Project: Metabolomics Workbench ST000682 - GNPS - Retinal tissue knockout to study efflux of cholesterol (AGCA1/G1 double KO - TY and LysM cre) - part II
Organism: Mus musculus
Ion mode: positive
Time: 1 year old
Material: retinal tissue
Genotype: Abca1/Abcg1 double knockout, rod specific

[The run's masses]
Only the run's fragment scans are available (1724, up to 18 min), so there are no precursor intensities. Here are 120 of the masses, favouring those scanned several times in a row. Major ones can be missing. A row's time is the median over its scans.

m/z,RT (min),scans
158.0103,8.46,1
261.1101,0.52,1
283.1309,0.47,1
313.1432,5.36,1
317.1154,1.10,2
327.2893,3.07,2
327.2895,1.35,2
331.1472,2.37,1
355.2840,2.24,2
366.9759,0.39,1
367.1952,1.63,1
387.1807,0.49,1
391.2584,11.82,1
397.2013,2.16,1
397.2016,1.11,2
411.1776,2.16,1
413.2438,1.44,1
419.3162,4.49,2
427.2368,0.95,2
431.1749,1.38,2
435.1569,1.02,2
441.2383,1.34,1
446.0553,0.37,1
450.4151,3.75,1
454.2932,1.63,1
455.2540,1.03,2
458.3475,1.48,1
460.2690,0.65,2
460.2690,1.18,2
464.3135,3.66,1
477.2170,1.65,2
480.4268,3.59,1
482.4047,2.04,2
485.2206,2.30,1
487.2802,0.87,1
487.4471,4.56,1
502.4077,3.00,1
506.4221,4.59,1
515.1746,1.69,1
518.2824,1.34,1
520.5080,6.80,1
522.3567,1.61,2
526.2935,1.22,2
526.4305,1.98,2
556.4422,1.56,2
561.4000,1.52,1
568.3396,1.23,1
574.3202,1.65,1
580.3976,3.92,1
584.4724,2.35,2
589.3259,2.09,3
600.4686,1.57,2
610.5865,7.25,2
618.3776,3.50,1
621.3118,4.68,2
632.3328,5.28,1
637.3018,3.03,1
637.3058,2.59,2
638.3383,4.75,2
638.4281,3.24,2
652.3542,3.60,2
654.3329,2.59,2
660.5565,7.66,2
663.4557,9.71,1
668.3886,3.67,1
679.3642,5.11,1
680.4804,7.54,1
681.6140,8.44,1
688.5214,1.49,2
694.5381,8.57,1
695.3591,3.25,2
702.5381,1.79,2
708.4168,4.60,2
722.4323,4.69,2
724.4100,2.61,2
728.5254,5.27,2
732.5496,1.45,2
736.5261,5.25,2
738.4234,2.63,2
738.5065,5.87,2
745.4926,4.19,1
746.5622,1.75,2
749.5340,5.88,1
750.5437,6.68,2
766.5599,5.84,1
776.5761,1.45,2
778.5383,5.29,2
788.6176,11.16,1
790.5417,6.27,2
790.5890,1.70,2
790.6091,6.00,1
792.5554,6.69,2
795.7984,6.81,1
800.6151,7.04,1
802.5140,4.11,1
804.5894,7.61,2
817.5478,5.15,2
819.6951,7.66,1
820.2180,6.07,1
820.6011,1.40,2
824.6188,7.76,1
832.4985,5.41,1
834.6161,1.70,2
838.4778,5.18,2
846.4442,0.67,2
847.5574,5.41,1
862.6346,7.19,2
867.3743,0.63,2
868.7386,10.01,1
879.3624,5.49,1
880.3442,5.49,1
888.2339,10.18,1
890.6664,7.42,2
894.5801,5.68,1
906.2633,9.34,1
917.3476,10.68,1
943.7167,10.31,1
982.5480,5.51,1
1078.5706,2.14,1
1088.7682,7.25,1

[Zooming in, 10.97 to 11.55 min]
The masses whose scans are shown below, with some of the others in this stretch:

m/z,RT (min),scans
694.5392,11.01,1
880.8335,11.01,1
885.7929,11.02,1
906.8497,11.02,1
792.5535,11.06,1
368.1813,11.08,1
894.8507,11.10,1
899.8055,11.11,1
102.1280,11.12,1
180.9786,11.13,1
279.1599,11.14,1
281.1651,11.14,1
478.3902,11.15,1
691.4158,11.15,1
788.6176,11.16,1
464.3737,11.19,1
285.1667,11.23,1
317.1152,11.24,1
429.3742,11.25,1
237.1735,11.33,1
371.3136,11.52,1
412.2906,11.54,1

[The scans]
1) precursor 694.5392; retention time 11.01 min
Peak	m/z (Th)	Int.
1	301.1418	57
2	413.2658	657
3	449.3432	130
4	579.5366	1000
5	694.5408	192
Composition C37H77NO8P+; not identified further.

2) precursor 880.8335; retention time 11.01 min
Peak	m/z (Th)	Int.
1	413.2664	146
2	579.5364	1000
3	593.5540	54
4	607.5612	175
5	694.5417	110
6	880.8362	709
[M+NH4]+ of TG 52:0, C55H106O6 (rule-based lipid annotation).
Fragment ions: 880.8362: C55H110NO6+ precursor; 593.5540: C38H73O4+; 579.5364: C37H71O4+

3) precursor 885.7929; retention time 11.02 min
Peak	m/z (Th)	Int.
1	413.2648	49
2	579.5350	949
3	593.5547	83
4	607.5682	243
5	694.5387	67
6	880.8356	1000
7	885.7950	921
Elutes with scan 2, and the two masses fit one molecule, C55H106O6, as [M+NH4]+ there and [M+Na]+ here. So this ion is probably C55H106NaO6+.
Fragment ions: 885.7950: C55H106NaO6+ precursor; 593.5547: C38H73O4+

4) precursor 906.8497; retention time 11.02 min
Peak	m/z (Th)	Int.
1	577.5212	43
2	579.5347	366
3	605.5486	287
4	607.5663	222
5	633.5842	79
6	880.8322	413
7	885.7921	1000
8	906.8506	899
Composition C57H112NO6+; not identified further.
Fragment ions: 906.8506: C57H112NO6+ precursor; 880.8322: C55H110NO6+ (loss of C2H2); 633.5842: C41H77O4+; 607.5663: C39H75O4+; 605.5486: C39H73O4+; 579.5347: C37H71O4+; 577.5212: C37H69O4+

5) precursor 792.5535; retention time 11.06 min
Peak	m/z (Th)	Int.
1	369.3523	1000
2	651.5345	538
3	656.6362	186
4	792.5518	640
Fragments are those of a phosphatidylethanolamine. Mass fits PE 40:6, C45H78NO8P, as [M+H]+.
Fragment ions: 792.5518: C45H79NO8P+ precursor; 651.5345: C43H71O4+; 369.3523: C27H45+

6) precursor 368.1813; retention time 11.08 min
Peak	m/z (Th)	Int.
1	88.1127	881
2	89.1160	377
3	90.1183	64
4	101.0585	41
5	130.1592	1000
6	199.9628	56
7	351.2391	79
Low-mass fragments fit 130.1592 C8H20N+, 88.1127 C5H14N+.

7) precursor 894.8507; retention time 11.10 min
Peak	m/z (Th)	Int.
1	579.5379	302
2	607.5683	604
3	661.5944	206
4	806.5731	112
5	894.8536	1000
[M+NH4]+ of TG 53:0, C56H108O6 (rule-based lipid annotation).
Fragment ions: 894.8536: C56H112NO6+ precursor; 607.5683: C39H75O4+; 579.5379: C37H71O4+

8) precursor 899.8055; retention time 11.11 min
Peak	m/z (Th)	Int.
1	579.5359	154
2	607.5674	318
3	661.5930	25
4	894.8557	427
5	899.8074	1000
Elutes with scan 7, and together they fit one molecule, C56H108O6, as [M+NH4]+ there and [M+Na]+ here. So this ion is probably C56H108NaO6+.

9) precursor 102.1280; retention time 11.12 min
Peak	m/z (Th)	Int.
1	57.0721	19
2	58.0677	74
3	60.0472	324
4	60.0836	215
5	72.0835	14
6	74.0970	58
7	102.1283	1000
Best ion formula, uncertain: C6H16N+.

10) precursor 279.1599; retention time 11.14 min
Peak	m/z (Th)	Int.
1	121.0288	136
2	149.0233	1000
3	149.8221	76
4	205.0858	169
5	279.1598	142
Likely formula C16H22O4 ([M+H]+, ion C16H23O4+). Likely class: Benzene and substituted derivatives.
Fragment ions: 279.1598: C16H23O4+ precursor; 205.0858: C12H13O3+ (loss of C4H10O); 149.0233: C8H5O3+; 121.0288: C7H5O2+
Candidates for C16H22O4 [M+H]+, with the chance of each: Octyl hydrogen phthalate, CCCCCCCCOC(=O)c1ccccc1C(=O)O 0.44; Dibutyl phthalate, CCCCOC(=O)c1ccccc1C(=O)OCCCC 0.19; Diisobutyl phthalate, CC(C)COC(=O)c1ccccc1C(=O)OCC(C)C 0.05; other 0.32

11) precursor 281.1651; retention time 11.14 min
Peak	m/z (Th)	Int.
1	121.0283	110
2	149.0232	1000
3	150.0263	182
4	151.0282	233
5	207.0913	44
Likely formula C16H22O4 ([M+H]+, ion C16H23O4+). The selected precursor is its M+2 isotope peak.

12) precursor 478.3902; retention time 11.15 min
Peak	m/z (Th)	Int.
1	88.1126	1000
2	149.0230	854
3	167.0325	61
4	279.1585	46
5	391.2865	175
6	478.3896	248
Best ion formula, uncertain: C29H52NO4+.
Fragment ions: 478.3896: C29H52NO4+ precursor; 391.2865: C24H39O4+ (loss of C5H13N); 279.1585: C16H23O4+; 149.0230: C8H5O3+; 88.1126: C5H14N+

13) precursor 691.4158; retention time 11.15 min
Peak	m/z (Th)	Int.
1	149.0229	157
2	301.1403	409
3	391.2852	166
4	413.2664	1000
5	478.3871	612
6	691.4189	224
Best ion formula, uncertain: C40H60NaO8+. A better scan would help confirm this.
Fragment ions: 691.4189: C40H60NaO8+ precursor; 391.2852: C24H39O4+; 301.1403: C16H22NaO4+; 149.0229: C8H5O3+

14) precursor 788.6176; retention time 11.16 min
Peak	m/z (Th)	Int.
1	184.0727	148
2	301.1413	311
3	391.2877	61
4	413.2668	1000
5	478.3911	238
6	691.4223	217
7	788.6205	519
Tentatively the lipid PC 36:1 (C44H86NO8P, [M+H]+).
Fragment ions: 788.6205: C44H87NO8P+ precursor; 478.3911: C29H52NO4+; 301.1413: C11H26O7P+; 184.0727: C5H15NO4P+

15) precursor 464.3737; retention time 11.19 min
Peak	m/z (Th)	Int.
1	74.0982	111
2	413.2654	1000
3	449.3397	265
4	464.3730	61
Composition C28H50NO4+; not identified further. A better scan would help confirm this. Much of the strong signal is not assigned to this ion.

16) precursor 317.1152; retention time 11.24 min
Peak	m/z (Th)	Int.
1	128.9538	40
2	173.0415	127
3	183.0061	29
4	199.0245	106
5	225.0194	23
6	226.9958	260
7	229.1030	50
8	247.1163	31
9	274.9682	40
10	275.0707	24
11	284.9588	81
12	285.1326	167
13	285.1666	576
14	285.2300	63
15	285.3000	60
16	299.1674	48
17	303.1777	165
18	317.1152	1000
Best ion formula, uncertain: C16H22KO4+. A better scan would help confirm this.

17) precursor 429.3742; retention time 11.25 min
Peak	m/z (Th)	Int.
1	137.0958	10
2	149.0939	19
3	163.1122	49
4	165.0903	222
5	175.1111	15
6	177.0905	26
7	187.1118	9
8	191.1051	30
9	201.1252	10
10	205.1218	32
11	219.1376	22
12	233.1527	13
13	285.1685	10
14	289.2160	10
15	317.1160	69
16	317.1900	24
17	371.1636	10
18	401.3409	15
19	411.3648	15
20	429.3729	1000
Composition C29H49O2+; not identified further. Likely class: Prenol lipids.
Fragment ions: 429.3729: C29H49O2+ precursor; 411.3648: C29H47O+ (loss of H2O); 401.3409: C27H45O2+ (loss of C2H4); 289.2160: C19H29O2+; 233.1527: C15H21O2+; 219.1376: C14H19O2+; 205.1218: C13H17O2+; 187.1118: C13H15O+; 177.0905: C11H13O2+; 175.1111: C12H15O+; 165.0903: C10H13O2+; 163.1122: C11H15O+; 137.0958: C9H13O+
Candidates, with the chance of each: Cc1c(C)c2c(c(C)c1O)C=CC(C)(CCCC(C)CCCC(C)CCCC(C)C)O2 as [M+H]+ 0.12; Tocopherylquinone, CC1=C(C)C(=O)C(CCC(C)(O)CCCC(C)CCCC(C)CCCC(C)C)=C(C)C1=O as [M+H-H2O]+ 0.09; Cc1c(C)c2c(c(C)c1O)CCC(C)(CCCC(C)CCCC(C)CCCC(C)(C)O)O2 as [M+H-H2O]+ 0.04; 13-hydroxy-alpha-tocopherol, Cc1c(C)c2c(c(C)c1O)CCC(C)(CCCC(C)CCCC(C)CCCC(C)CO)O2 as [M+H-H2O]+ 0.03; other 0.72

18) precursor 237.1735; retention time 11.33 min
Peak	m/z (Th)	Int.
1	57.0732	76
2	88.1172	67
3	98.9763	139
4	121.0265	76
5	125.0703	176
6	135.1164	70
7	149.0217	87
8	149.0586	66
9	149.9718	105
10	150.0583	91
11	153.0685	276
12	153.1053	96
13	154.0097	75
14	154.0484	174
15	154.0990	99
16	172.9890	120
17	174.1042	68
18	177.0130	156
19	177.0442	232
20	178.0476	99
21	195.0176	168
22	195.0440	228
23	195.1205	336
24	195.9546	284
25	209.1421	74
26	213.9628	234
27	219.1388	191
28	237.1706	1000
Losses from the precursor: C2H4 to 209.1421.

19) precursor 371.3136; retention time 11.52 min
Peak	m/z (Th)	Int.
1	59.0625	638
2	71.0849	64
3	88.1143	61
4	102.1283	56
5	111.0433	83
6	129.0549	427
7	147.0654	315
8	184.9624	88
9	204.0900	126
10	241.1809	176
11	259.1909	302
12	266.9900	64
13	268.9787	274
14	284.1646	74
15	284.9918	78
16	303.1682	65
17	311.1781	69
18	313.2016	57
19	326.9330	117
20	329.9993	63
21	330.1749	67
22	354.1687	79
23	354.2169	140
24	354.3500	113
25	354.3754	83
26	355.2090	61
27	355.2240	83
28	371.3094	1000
Low-mass fragments fit 102.1283 C6H16N+, 71.0849 C5H11+.

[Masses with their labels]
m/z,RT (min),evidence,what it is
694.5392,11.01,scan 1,probably C37H77NO8P+
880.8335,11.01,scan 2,"TG 52:0, C55H106O6 [M+NH4]+"
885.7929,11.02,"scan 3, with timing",probably [M+Na]+ of the molecule that gives 880.8335 (TG 52:0)
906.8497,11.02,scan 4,C57H112NO6+
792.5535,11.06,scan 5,"PE 40:6, C45H78NO8P [M+H]+"
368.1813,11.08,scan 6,unknown
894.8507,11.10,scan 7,"TG 53:0, C56H108O6 [M+NH4]+"
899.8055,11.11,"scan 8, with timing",probably [M+Na]+ of the molecule that gives 894.8507 (TG 53:0)
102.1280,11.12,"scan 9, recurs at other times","tentatively C6H16N+ (perhaps background, or a peak's tail)"
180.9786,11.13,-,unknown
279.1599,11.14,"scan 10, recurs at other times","probably C16H22O4 [M+H]+ (perhaps background, or a peak's tail)"
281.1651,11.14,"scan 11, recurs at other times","perhaps an isotope peak of C16H23O4+ (perhaps background, or a peak's tail)"
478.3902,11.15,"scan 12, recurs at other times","tentatively C29H52NO4+ (perhaps background, or a peak's tail)"
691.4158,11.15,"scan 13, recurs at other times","tentatively C40H60NaO8+ (perhaps background, or a peak's tail)"
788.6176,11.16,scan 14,"tentatively PC 36:1, C44H86NO8P [M+H]+"
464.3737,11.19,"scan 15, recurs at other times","probably C28H50NO4+ (the spectrum may be mixed) (perhaps background, or a peak's tail)"
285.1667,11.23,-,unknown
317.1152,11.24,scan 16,tentatively C16H22KO4+
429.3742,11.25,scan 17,C29H49O2+
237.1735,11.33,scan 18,unknown
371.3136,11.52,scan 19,unknown
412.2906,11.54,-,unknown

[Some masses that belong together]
- At 11.01 min, 2 masses probably come from one molecule, TG 52:0 (C55H106O6): 880.8335 [M+NH4]+ and 885.7929 [M+Na]+.
- At 11.10 min, 2 masses probably come from one molecule, TG 53:0 (C56H108O6): 894.8507 [M+NH4]+ and 899.8055 [M+Na]+.